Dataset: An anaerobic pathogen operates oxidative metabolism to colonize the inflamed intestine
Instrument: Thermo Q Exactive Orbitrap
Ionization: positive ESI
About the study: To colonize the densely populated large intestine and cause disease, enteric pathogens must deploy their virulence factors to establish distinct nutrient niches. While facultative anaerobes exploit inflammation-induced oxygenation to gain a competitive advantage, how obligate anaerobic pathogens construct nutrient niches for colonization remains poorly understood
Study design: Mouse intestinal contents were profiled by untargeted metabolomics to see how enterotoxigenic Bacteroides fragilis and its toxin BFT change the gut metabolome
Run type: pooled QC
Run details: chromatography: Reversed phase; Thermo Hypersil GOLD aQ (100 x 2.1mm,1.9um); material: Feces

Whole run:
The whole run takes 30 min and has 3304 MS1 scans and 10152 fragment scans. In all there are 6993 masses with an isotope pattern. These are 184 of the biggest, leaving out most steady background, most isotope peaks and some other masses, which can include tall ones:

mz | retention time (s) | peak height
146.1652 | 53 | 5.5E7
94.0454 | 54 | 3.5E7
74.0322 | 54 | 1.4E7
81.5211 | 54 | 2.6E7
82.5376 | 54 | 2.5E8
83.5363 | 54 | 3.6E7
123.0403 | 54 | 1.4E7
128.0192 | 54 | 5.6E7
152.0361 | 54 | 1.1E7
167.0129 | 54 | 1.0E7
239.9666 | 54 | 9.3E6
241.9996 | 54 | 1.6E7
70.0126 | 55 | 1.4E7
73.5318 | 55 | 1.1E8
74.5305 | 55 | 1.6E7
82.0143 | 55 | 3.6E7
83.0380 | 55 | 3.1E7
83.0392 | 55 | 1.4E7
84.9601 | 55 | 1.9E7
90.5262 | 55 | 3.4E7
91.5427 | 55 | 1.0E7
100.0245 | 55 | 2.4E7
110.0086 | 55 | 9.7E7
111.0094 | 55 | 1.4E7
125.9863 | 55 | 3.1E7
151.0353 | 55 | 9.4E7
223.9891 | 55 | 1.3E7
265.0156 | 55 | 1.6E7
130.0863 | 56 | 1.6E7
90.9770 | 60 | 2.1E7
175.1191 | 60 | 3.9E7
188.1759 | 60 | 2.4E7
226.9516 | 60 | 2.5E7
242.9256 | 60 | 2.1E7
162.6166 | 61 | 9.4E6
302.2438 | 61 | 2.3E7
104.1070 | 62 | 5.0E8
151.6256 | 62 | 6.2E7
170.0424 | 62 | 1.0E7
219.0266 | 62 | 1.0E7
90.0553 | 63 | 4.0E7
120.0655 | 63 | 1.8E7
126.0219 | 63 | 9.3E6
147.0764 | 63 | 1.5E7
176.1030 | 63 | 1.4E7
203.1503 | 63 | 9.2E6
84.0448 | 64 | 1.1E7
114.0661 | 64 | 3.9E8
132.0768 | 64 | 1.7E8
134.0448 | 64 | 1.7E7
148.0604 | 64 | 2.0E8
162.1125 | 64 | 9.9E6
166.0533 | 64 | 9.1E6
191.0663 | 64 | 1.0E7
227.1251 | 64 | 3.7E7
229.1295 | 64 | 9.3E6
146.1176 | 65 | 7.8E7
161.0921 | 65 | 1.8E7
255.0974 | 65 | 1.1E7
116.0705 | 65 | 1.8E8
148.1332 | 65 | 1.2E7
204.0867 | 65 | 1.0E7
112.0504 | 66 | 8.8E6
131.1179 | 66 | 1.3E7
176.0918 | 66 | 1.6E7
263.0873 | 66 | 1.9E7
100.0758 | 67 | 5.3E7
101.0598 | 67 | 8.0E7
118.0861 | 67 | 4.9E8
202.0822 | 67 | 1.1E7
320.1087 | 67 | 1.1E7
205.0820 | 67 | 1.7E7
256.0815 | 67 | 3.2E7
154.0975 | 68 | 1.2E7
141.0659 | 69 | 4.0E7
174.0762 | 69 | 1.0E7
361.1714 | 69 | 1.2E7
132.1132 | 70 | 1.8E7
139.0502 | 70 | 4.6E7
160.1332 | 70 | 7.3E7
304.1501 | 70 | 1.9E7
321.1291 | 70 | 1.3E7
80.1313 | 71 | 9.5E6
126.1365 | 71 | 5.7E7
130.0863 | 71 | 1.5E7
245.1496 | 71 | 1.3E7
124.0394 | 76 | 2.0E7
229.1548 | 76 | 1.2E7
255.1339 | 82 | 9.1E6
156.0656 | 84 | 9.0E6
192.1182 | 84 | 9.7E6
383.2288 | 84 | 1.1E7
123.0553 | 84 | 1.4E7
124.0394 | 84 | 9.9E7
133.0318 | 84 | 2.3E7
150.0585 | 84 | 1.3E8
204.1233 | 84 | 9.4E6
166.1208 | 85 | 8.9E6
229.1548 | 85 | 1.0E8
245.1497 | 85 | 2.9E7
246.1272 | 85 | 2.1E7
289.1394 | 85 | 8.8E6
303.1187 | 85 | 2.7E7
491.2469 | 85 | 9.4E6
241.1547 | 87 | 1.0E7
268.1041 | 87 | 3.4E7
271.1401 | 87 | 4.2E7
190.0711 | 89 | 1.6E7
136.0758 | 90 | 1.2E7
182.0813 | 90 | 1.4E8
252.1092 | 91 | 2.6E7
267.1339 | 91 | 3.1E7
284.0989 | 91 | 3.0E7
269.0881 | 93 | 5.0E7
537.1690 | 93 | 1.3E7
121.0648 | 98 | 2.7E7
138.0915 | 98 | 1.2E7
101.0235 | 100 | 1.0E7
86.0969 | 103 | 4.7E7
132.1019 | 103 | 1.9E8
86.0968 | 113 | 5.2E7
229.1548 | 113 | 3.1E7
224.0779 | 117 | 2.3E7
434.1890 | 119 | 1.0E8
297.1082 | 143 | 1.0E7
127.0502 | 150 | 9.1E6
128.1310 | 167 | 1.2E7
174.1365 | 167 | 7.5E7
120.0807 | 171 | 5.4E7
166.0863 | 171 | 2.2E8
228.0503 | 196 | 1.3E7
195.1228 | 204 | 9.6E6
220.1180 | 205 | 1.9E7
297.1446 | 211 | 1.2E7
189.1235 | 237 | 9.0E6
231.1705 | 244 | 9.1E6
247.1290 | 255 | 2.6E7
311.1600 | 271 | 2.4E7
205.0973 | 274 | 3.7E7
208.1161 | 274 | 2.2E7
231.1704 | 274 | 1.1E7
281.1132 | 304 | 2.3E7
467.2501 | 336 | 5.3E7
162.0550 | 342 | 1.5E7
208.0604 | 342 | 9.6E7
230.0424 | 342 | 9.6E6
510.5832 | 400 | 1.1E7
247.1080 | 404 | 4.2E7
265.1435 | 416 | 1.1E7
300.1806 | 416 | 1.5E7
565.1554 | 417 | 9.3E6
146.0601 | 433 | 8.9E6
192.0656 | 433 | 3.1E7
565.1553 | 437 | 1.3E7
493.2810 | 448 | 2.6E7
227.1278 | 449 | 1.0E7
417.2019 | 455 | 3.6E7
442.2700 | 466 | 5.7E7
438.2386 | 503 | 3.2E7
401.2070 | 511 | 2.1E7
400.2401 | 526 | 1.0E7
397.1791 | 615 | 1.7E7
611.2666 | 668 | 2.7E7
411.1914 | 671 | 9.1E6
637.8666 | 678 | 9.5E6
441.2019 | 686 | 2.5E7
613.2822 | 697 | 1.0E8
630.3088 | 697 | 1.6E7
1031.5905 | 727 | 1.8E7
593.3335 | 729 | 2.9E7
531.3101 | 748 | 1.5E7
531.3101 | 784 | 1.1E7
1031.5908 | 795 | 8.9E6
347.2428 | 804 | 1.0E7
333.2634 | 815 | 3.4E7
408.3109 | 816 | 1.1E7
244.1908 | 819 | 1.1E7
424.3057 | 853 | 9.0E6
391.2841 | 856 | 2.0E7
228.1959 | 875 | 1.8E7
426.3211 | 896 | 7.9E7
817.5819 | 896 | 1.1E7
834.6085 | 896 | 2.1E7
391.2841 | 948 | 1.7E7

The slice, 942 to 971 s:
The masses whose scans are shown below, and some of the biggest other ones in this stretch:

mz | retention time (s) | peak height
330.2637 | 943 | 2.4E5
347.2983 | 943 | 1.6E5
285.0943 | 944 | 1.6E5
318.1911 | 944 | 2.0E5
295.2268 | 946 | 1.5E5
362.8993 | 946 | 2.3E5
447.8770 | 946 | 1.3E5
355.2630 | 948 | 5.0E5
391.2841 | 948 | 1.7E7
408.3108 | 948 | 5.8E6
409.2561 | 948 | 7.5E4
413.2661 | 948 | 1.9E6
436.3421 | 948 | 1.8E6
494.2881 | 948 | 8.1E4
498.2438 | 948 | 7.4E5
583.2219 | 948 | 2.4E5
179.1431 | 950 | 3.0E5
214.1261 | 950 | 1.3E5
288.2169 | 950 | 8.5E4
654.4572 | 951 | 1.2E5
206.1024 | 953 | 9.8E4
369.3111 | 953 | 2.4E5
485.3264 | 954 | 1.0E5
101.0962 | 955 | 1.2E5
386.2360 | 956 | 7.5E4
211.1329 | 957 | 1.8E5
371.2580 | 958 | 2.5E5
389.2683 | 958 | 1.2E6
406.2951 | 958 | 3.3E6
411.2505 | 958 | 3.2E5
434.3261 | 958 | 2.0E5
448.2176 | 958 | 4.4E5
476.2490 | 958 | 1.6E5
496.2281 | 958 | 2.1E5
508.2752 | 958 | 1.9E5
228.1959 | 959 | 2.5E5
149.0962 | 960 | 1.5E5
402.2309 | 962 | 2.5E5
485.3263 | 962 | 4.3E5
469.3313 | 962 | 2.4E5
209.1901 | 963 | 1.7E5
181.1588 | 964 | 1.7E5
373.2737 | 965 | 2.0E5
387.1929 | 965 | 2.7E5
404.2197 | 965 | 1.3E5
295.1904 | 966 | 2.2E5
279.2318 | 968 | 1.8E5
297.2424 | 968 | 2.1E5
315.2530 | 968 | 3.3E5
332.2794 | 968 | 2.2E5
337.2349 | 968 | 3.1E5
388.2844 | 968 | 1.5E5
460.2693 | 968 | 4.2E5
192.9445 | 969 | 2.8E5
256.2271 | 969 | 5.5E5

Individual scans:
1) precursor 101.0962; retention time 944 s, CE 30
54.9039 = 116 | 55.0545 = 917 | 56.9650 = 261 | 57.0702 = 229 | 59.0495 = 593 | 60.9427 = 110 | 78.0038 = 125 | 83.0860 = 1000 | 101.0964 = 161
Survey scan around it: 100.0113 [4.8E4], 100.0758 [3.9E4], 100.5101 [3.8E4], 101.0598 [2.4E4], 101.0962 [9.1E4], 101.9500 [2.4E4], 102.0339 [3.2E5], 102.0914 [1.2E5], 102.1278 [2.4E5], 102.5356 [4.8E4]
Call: C6H13O+; most likely C6H12O as [M+H]+. No structure assigned.
Assigned peaks: 101.0964 = C6H13O+ precursor; 83.0860 = C6H11+ loss of H2O; 59.0495 = C3H7O+ loss of C3H6; 57.0702 = C4H9+ loss of C2H4O; 55.0545 = C4H7+ loss of C2H6O

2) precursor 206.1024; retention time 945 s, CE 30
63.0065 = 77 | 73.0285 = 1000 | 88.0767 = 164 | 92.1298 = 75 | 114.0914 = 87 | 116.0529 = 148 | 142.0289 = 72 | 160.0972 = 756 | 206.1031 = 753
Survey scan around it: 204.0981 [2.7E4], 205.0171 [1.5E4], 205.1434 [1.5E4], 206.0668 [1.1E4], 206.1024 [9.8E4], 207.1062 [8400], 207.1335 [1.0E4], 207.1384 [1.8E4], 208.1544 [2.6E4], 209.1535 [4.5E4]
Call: C8H16NO5+; most likely C8H15NO5 as [M+H]+. No structure assigned. Likely class: Carboxylic acids and derivatives.
Ranked candidates for C8H15NO5 [M+H]+: O=COCCN(CCO)CCOC=O (in silico): 12%; something else: 88%
Assigned peaks: 206.1031 = C8H16NO5+ precursor; 160.0972 = C7H14NO3+ loss of CH2O2; 114.0914 = C6H12NO+ loss of C2H4O4; 88.0767 = C4H10NO+ loss of C4H6O4; 73.0285 = C3H5O2+ loss of C5H11NO3

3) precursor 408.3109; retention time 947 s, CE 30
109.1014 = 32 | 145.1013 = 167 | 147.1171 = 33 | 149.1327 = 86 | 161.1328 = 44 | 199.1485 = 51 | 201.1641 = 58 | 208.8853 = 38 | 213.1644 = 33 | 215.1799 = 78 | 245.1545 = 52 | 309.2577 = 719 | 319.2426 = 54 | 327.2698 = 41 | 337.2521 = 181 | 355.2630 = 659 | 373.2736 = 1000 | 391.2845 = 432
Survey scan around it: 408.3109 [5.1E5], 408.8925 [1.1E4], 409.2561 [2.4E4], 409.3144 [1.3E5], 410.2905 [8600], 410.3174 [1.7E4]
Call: Formula C24H38O4, ion [M+NH4]+. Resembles 12-Ketolithocholic acid (CC(CCC(=O)O)C1CCC2C3CCC4CC(O)CCC4(C)C3CC(=O)C12C) but not peak for peak; possibly an isomer. Class: Lipids and lipid-like molecules > Steroids and steroid derivatives.
Assigned peaks: 391.2845 = C24H39O4+ loss of NH3; 373.2736 = C24H37O3+ loss of H2O + NH3; 355.2630 = C24H35O2+ loss of 2 H2O + NH3; 337.2521 = C24H33O+; 309.2577 = C23H33+; 109.1014 = C8H13+

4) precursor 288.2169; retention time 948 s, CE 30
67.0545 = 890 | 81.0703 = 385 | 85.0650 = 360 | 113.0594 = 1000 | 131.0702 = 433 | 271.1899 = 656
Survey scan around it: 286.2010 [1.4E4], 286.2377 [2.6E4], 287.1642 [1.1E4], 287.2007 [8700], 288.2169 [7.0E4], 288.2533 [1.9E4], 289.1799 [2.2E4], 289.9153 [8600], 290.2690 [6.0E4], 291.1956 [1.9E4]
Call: Ion formula C15H30NO4+; adduct and structure open.
Assigned peaks: 271.1899 = C15H27O4+ loss of NH3; 131.0702 = C6H11O3+ loss of C9H19NO; 113.0594 = C6H9O2+ loss of C9H21NO2; 85.0650 = C5H9O+; 81.0703 = C6H9+; 67.0545 = C5H7+

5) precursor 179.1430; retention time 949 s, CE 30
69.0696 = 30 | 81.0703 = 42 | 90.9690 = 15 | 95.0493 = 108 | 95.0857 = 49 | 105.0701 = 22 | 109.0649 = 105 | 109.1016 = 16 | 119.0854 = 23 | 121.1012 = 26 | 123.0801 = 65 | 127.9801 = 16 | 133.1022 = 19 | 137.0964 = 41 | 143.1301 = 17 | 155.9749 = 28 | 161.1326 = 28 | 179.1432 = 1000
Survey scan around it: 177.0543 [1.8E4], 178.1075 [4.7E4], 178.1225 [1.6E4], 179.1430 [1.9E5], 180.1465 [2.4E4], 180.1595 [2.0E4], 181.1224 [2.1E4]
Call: Ion formula C12H19O+; adduct and structure open.
Assigned peaks: 179.1432 = C12H19O+ precursor; 161.1326 = C12H17+ loss of H2O; 137.0964 = C9H13O+ loss of C3H6; 133.1022 = C10H13+ loss of C2H6O; 123.0801 = C8H11O+ loss of C4H8; 121.1012 = C9H13+ loss of C3H6O; 119.0854 = C9H11+ loss of C3H8O; 109.1016 = C8H13+ loss of C4H6O; 109.0649 = C7H9O+ loss of C5H10; 105.0701 = C8H9+ loss of C4H10O; 95.0857 = C7H11+ loss of C5H8O; 95.0493 = C6H7O+ loss of C6H12; 81.0703 = C6H9+ loss of C6H10O; 69.0696 = C5H9+ loss of C7H10O

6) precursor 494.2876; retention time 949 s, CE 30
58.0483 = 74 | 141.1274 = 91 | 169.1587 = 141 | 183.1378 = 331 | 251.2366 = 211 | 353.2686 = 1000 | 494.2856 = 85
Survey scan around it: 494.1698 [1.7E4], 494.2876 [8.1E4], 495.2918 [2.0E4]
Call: Tentative composition C23H45NO8P+. Likely class: Glycerophospholipids.
Assigned peaks: 494.2856 = C23H45NO8P+ precursor; 353.2686 = C21H37O4+ loss of C2H8NO4P; 251.2366 = C17H31O+; 183.1378 = C11H19O2+; 169.1587 = C11H21O+; 141.1274 = C9H17O+

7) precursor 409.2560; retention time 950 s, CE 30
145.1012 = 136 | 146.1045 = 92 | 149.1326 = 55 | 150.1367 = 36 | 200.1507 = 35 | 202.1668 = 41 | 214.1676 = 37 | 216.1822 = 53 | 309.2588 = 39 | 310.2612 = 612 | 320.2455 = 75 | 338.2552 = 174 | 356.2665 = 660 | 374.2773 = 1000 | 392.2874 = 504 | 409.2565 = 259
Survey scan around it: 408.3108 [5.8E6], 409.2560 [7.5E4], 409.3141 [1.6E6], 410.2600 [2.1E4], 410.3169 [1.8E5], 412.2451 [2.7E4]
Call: Fragments with one fitting formula: 149.1326 C11H17+, 145.1012 C11H13+. The spectrum may be mixed.

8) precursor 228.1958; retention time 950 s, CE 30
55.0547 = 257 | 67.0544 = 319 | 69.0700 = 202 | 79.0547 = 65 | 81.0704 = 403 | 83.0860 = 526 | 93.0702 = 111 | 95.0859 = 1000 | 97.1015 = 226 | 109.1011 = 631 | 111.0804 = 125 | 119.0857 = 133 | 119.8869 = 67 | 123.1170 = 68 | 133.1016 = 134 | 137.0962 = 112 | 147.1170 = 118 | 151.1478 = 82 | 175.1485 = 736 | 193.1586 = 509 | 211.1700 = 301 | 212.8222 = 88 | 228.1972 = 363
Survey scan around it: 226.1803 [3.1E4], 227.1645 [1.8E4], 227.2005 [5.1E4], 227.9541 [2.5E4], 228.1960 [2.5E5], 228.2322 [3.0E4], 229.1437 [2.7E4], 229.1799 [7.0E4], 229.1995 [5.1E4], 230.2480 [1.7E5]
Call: Ion formula C13H26NO2+; adduct and structure open. Likely class: Fatty Acyls.
Assigned peaks: 228.1972 = C13H26NO2+ precursor; 211.1700 = C13H23O2+ loss of NH3; 193.1586 = C13H21O+ loss of H2O + NH3; 175.1485 = C13H19+ loss of 2 H2O + NH3; 151.1478 = C11H19+ loss of C2H7NO2; 147.1170 = C11H15+; 133.1016 = C10H13+; 123.1170 = C9H15+ loss of C4H11NO2; 119.0857 = C9H11+; 111.0804 = C7H11O+ loss of C6H15NO; 109.1011 = C8H13+ loss of C5H13NO2; 97.1015 = C7H13+ loss of C6H13NO2; 95.0859 = C7H11+ loss of C6H15NO2; 93.0702 = C7H9+; 83.0860 = C6H11+ loss of C7H15NO2; 81.0704 = C6H9+ loss of C7H17NO2; 79.0547 = C6H7+; 69.0700 = C5H9+ loss of C8H17NO2; 67.0544 = C5H7+ loss of C8H19NO2; 55.0547 = C4H7+ loss of C9H19NO2

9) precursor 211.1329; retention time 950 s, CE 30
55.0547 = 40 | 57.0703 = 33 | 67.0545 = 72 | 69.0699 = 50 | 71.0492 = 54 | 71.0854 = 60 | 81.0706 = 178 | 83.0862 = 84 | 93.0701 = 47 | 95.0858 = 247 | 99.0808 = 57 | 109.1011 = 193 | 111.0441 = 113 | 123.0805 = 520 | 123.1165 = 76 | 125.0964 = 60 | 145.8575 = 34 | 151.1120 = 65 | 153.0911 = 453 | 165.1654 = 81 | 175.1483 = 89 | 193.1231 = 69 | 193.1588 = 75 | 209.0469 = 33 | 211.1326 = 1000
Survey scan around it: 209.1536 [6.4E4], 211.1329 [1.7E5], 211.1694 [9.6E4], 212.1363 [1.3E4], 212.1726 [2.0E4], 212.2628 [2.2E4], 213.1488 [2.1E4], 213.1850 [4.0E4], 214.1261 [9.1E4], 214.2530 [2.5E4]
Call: Ion formula C12H19O3+; adduct and structure open.
Assigned peaks: 211.1326 = C12H19O3+ precursor; 193.1231 = C12H17O2+ loss of H2O; 153.0911 = C9H13O2+ loss of C3H6O; 151.1120 = C10H15O+ loss of C2H4O2; 125.0964 = C8H13O+ loss of C4H6O2; 123.1165 = C9H15+ loss of C3H4O3; 123.0805 = C8H11O+ loss of C4H8O2; 111.0441 = C6H7O2+ loss of C6H12O; 109.1011 = C8H13+ loss of C4H6O3; 99.0808 = C6H11O+ loss of C6H8O2; 95.0858 = C7H11+ loss of C5H8O3; 93.0701 = C7H9+ loss of C5H10O3; 83.0862 = C6H11+ loss of C6H8O3; 81.0706 = C6H9+ loss of C6H10O3; 71.0854 = C5H11+ loss of C7H8O3; 71.0492 = C4H7O+ loss of C8H12O2; 69.0699 = C5H9+ loss of C7H10O3; 67.0545 = C5H7+ loss of C7H12O3; 57.0703 = C4H9+ loss of C8H10O3; 55.0547 = C4H7+ loss of C8H12O3

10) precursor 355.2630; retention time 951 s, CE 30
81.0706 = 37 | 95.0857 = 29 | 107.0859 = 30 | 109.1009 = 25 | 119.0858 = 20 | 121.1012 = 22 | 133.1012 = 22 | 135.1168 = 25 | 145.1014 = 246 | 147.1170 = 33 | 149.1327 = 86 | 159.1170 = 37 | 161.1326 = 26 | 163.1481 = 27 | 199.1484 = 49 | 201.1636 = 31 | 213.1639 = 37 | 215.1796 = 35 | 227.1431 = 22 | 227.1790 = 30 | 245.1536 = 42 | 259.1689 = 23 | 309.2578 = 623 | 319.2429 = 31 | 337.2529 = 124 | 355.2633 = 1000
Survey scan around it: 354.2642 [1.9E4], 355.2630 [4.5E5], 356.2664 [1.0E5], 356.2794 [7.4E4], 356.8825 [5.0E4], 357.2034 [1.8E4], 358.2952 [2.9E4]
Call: Elutes with scan 3, and together they fit one molecule, C24H38O4, as [M+NH4]+ there and [M+H-2H2O]+ here. So this ion is probably C24H35O2+.
Assigned peaks: 355.2633 = C24H35O2+ precursor; 337.2529 = C24H33O+ loss of H2O; 319.2429 = C24H31+ loss of 2 H2O; 309.2578 = C23H33+ loss of CH2O2; 245.1536 = C16H21O2+ loss of C8H14; 227.1790 = C17H23+ loss of C7H12O2; 215.1796 = C16H23+ loss of C8H12O2; 213.1639 = C16H21+ loss of C8H14O2; 201.1636 = C15H21+ loss of C9H14O2; 199.1484 = C15H19+ loss of C9H16O2; 163.1481 = C12H19+ loss of C12H16O2; 161.1326 = C12H17+ loss of C12H18O2; 159.1170 = C12H15+ loss of C12H20O2; 149.1327 = C11H17+; 147.1170 = C11H15+; 145.1014 = C11H13+; 135.1168 = C10H15+; 107.0859 = C8H11+; 95.0857 = C7H11+; 81.0706 = C6H9+

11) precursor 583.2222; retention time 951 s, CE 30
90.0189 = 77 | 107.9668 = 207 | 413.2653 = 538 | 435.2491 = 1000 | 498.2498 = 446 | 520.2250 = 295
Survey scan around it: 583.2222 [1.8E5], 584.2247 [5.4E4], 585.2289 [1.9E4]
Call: Ranked ion formulas (unconfirmed): C32H34F3N2O3S+, score 0.39.

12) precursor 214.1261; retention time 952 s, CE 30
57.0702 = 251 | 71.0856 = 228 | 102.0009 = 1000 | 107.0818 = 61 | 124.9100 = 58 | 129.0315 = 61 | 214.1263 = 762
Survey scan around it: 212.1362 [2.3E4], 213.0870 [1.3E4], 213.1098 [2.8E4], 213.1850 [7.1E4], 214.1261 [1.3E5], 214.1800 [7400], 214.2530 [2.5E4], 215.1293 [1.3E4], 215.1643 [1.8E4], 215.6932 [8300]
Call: Best structure, with high confidence: Octhilinone, CCCCCCCCn1sccc1=O (C11H19NOS, [M+H]+).
Ranked candidates for C11H19NOS [M+H]+: Octhilinone, CCCCCCCCn1sccc1=O: 96%; something else: 4%
Assigned peaks: 214.1263 = C11H20NOS+ precursor; 102.0009 = C3H4NOS+ loss of C8H16; 71.0856 = C5H11+ loss of C6H9NOS; 57.0702 = C4H9+ loss of C7H11NOS

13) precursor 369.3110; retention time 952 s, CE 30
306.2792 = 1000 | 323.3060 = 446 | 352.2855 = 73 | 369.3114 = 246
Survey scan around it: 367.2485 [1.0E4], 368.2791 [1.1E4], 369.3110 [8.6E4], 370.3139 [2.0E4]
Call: C21H41N2O3+; most likely C21H40N2O3 as [M+H]+. No structure assigned.
Assigned peaks: 369.3114 = C21H41N2O3+ precursor; 352.2855 = C21H38NO3+ loss of NH3; 323.3060 = C20H39N2O+ loss of CH2O2; 306.2792 = C20H36NO+ loss of CH5NO2

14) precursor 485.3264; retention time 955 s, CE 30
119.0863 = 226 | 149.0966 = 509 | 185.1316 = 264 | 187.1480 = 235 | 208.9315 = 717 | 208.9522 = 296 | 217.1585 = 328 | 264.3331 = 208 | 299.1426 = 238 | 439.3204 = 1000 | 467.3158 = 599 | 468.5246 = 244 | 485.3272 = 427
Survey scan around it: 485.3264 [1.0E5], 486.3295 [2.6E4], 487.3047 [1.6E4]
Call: Ion formula C30H45O5+; adduct and structure open. Likely class: Prenol lipids.
Assigned peaks: 485.3272 = C30H45O5+ precursor; 467.3158 = C30H43O4+ loss of H2O; 439.3204 = C29H43O3+ loss of CH2O2; 217.1585 = C15H21O+; 187.1480 = C14H19+; 149.0966 = C10H13O+; 119.0863 = C9H11+

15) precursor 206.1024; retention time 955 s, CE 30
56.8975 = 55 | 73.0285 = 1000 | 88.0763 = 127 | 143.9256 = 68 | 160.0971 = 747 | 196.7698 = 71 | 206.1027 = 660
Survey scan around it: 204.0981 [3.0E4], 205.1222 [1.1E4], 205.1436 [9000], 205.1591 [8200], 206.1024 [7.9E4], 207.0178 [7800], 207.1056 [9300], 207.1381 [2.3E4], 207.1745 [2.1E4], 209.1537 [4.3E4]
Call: C8H16NO5+; most likely C8H15NO5 as [M+H]+. No structure assigned. Likely class: Carboxylic acids and derivatives.
Ranked candidates for C8H15NO5 [M+H]+: O=COCCN(CCO)CCOC=O (in silico): 12%; something else: 88%
Assigned peaks: 206.1027 = C8H16NO5+ precursor; 160.0971 = C7H14NO3+ loss of CH2O2; 88.0763 = C4H10NO+ loss of C4H6O4; 73.0285 = C3H5O2+ loss of C5H11NO3

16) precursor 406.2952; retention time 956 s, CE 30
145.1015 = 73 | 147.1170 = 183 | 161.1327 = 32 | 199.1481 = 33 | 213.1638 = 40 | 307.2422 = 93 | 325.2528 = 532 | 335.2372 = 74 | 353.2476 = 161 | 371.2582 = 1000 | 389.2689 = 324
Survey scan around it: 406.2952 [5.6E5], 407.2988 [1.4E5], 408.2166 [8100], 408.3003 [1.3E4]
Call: Ion formula C24H40NO4+; adduct and structure open. Likely class: Steroids and steroid derivatives.
Assigned peaks: 389.2689 = C24H37O4+ loss of NH3; 371.2582 = C24H35O3+ loss of H2O + NH3; 353.2476 = C24H33O2+ loss of 2 H2O + NH3; 335.2372 = C24H31O+; 325.2528 = C23H33O+; 307.2422 = C23H31+; 147.1170 = C11H15+; 145.1015 = C11H13+

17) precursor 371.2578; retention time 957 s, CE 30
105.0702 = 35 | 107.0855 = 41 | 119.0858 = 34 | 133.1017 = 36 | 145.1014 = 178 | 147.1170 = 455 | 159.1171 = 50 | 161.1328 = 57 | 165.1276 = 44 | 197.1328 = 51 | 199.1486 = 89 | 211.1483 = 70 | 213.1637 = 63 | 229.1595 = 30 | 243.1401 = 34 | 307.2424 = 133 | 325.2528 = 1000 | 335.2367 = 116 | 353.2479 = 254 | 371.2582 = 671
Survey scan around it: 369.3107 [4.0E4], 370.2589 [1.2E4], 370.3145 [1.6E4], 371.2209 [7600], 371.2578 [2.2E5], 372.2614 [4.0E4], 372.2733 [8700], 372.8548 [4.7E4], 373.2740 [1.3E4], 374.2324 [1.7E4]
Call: Elutes with scan 16, and together they fit one molecule, C24H36O4, as [M+NH4]+ there and [M+H-H2O]+ here. That would make the ion C24H35O3+.
Assigned peaks: 371.2582 = C24H35O3+ precursor; 353.2479 = C24H33O2+ loss of H2O; 335.2367 = C24H31O+ loss of 2 H2O; 325.2528 = C23H33O+ loss of CH2O2; 307.2424 = C23H31+ loss of CH2O2 + H2O; 213.1637 = C16H21+ loss of C8H14O3; 211.1483 = C16H19+ loss of C8H16O3; 199.1486 = C15H19+ loss of C9H16O3; 197.1328 = C15H17+ loss of C9H18O3; 165.1276 = C11H17O+; 161.1328 = C12H17+; 159.1171 = C12H15+; 147.1170 = C11H15+; 145.1014 = C11H13+; 107.0855 = C8H11+

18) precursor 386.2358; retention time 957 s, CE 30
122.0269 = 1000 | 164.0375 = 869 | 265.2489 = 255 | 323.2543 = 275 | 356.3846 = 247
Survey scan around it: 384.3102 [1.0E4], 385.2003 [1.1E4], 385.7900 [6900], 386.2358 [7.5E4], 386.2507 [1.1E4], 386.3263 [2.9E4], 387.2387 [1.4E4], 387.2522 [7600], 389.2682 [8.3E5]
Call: Ranked ion formulas (unconfirmed): C20H36NO4S+, score 0.62. If right, neutral C20H35NO4S, [M+H]+. Assuming C20H36NO4S+: assigned product ions: 164.0375 C5H10NO3S+, 122.0269 C3H8NO2S+.

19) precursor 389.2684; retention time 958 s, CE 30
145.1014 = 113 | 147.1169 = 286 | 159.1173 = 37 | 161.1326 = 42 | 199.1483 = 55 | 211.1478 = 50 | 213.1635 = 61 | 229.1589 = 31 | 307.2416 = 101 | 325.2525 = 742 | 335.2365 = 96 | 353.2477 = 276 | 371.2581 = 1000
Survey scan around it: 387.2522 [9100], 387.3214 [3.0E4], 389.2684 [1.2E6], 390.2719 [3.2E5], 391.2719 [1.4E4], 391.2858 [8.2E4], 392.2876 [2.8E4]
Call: Comes out with scan 16, and the two masses fit one molecule, C24H36O4, as [M+NH4]+ there and [M+H]+ here. That would make the ion C24H37O4+.
Assigned peaks: 371.2581 = C24H35O3+ loss of H2O; 353.2477 = C24H33O2+ loss of 2 H2O; 335.2365 = C24H31O+ loss of 3 H2O; 325.2525 = C23H33O+ loss of CH2O2 + H2O; 307.2416 = C23H31+; 213.1635 = C16H21+ loss of C8H16O4; 211.1478 = C16H19+ loss of C8H18O4; 199.1483 = C15H19+ loss of C9H18O4; 161.1326 = C12H17+; 147.1169 = C11H15+; 145.1014 = C11H13+

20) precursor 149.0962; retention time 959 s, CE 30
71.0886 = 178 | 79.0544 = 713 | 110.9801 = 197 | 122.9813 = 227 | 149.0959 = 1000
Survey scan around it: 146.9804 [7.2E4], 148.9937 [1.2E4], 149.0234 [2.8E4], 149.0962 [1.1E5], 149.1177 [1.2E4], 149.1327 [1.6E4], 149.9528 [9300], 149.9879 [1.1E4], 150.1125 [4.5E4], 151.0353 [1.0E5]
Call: Ion formula C10H13O+; adduct and structure open.
Ranked candidates for C10H12O [M+H]+: 2-Isopropylbenzaldehyde, CC(C)c1ccccc1C=O: 14%; deca-2,5,7,9-tetraen-4-one, C=CC=CC=CC(=O)C=CC: 5%; something else: 81%
Assigned peaks: 149.0959 = C10H13O+ precursor; 79.0544 = C6H7+ loss of C4H6O

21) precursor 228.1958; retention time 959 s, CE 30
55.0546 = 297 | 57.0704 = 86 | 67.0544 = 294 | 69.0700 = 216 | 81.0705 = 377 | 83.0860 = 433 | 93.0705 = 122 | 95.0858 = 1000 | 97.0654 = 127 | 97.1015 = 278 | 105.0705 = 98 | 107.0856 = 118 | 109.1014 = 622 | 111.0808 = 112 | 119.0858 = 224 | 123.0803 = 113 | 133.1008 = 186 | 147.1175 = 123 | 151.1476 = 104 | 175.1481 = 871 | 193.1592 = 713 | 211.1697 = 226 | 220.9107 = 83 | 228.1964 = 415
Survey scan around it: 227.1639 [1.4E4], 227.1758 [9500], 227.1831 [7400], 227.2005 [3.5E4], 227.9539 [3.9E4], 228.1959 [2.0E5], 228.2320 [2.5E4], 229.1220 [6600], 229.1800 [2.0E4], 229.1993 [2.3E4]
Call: Ion formula C13H26NO2+; adduct and structure open. Likely class: Fatty Acyls.
Assigned peaks: 228.1964 = C13H26NO2+ precursor; 211.1697 = C13H23O2+ loss of NH3; 193.1592 = C13H21O+ loss of H2O + NH3; 175.1481 = C13H19+ loss of 2 H2O + NH3; 151.1476 = C11H19+ loss of C2H7NO2; 147.1175 = C11H15+; 133.1008 = C10H13+; 123.0803 = C8H11O+; 119.0858 = C9H11+; 111.0808 = C7H11O+ loss of C6H15NO; 109.1014 = C8H13+ loss of C5H13NO2; 107.0856 = C8H11+; 105.0705 = C8H9+; 97.1015 = C7H13+ loss of C6H13NO2; 97.0654 = C6H9O+ loss of C7H17NO; 95.0858 = C7H11+ loss of C6H15NO2; 93.0705 = C7H9+; 83.0860 = C6H11+ loss of C7H15NO2; 81.0705 = C6H9+ loss of C7H17NO2; 69.0700 = C5H9+ loss of C8H17NO2; 67.0544 = C5H7+ loss of C8H19NO2; 57.0704 = C4H9+ loss of C9H17NO2; 55.0546 = C4H7+ loss of C9H19NO2

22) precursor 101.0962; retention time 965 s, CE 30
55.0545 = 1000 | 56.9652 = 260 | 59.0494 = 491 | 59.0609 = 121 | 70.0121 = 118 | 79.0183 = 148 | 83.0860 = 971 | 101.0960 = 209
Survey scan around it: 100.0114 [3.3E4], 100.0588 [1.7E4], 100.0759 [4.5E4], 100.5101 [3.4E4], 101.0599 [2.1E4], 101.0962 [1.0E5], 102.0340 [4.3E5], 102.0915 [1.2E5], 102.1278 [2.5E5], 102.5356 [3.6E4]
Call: C6H13O+; most likely C6H12O as [M+H]+. No structure assigned.
Assigned peaks: 101.0960 = C6H13O+ precursor; 83.0860 = C6H11+ loss of H2O; 59.0494 = C3H7O+ loss of C3H6; 55.0545 = C4H7+ loss of C2H6O

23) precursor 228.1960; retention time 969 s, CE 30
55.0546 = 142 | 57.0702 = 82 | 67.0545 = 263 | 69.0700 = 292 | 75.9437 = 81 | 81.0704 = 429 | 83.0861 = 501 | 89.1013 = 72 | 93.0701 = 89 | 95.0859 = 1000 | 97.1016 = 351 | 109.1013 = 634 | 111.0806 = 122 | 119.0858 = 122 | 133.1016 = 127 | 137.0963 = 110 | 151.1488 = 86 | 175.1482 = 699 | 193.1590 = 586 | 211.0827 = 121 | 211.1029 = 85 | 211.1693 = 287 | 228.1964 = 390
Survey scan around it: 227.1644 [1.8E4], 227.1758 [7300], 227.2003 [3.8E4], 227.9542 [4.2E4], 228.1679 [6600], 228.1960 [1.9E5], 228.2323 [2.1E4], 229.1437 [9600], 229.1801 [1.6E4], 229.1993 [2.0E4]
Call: Ion formula C13H26NO2+; adduct and structure open. Likely class: Fatty Acyls.
Assigned peaks: 228.1964 = C13H26NO2+ precursor; 211.1693 = C13H23O2+ loss of NH3; 193.1590 = C13H21O+ loss of H2O + NH3; 175.1482 = C13H19+ loss of 2 H2O + NH3; 151.1488 = C11H19+ loss of C2H7NO2; 133.1016 = C10H13+; 119.0858 = C9H11+; 111.0806 = C7H11O+ loss of C6H15NO; 109.1013 = C8H13+ loss of C5H13NO2; 97.1016 = C7H13+ loss of C6H13NO2; 95.0859 = C7H11+ loss of C6H15NO2; 93.0701 = C7H9+; 83.0861 = C6H11+ loss of C7H15NO2; 81.0704 = C6H9+ loss of C7H17NO2; 69.0700 = C5H9+ loss of C8H17NO2; 67.0545 = C5H7+ loss of C8H19NO2; 57.0702 = C4H9+ loss of C9H17NO2; 55.0546 = C4H7+ loss of C9H19NO2

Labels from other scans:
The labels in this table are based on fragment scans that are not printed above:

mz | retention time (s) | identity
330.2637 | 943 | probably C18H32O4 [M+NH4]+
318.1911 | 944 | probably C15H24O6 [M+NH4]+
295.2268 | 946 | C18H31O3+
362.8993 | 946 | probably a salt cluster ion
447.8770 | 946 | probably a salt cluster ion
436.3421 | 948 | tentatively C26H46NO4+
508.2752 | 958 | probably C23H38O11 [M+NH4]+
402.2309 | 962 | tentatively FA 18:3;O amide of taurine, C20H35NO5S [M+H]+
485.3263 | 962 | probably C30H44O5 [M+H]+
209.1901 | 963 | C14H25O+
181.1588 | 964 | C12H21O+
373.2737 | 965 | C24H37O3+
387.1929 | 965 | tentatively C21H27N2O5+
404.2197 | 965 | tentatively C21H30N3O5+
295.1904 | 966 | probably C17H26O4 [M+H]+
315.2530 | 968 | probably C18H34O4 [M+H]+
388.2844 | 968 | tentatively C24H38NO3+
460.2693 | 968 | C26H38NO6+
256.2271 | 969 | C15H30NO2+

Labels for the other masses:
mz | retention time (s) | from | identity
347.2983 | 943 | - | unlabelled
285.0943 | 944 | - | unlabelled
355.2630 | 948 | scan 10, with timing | probably [M+H-2H2O]+ of the molecule that gives 408.3108 (tentatively 12-Ketolithocholic acid or an isomer)
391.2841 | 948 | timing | probably [M+H]+ of the molecule that gives 408.3108 (tentatively 12-Ketolithocholic acid or an isomer)
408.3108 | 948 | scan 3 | tentatively 12-Ketolithocholic acid or an isomer, C24H38O4 [M+NH4]+
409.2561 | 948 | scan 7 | unlabelled
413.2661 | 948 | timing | probably [M+Na]+ of the molecule that gives 408.3108 (tentatively 12-Ketolithocholic acid or an isomer)
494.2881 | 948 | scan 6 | tentatively C23H45NO8P+
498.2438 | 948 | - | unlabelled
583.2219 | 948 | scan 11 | unlabelled
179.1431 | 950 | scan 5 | C12H19O+
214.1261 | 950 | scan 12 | Octhilinone, C11H19NOS [M+H]+, usually a lab contaminant
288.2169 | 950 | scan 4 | C15H30NO4+
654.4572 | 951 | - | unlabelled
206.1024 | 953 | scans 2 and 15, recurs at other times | probably C8H15NO5 [M+H]+ (perhaps background, or a peak's tail)
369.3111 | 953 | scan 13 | probably C21H40N2O3 [M+H]+
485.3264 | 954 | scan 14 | C30H45O5+
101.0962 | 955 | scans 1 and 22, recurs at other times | probably C6H12O [M+H]+ (perhaps background, or a peak's tail)
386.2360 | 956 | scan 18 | unlabelled
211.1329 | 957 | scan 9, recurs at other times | C12H19O3+ (perhaps background, or a peak's tail)
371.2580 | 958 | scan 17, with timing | probably [M+H-H2O]+ of the molecule that gives 406.2951 (C24H36O4)
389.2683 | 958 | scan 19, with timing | probably [M+H]+ of the molecule that gives 406.2951 (C24H36O4)
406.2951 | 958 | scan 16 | C24H40NO4+, which with 389.2683, 411.2505 and 371.2580 fits [M+NH4]+ of C24H36O4
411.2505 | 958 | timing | probably [M+Na]+ of the molecule that gives 406.2951 (C24H36O4)
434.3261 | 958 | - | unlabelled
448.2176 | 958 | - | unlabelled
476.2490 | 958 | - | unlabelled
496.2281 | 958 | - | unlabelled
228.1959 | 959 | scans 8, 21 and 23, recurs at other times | C13H26NO2+ (perhaps background, or a peak's tail)
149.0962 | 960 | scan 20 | C10H13O+
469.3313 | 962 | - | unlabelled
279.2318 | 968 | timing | probably [M+H-2H2O]+ of the molecule that gives 315.2530 (C18H34O4)
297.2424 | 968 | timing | probably [M+H-H2O]+ of the molecule that gives 315.2530 (C18H34O4)
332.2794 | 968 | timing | probably [M+NH4]+ of the molecule that gives 315.2530 (C18H34O4)
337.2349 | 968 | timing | probably [M+Na]+ of the molecule that gives 315.2530 (C18H34O4)
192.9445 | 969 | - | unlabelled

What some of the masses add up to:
- At 948 s, 4 masses probably come from one molecule, tentatively 12-Ketolithocholic acid or an isomer (C24H38O4): 408.3108 [M+NH4]+, 391.2841 [M+H]+, 413.2661 [M+Na]+ and 355.2630 [M+H-2H2O]+.
- At 958 s, 4 masses probably come from one molecule, C24H36O4: 406.2951 [M+NH4]+, 389.2683 [M+H]+, 411.2505 [M+Na]+ and 371.2580 [M+H-H2O]+.
- At 968 s, 5 masses probably come from one molecule, C18H34O4: 315.2530 [M+H]+, 337.2349 [M+Na]+, 332.2794 [M+NH4]+, 297.2424 [M+H-H2O]+ and 279.2318 [M+H-2H2O]+.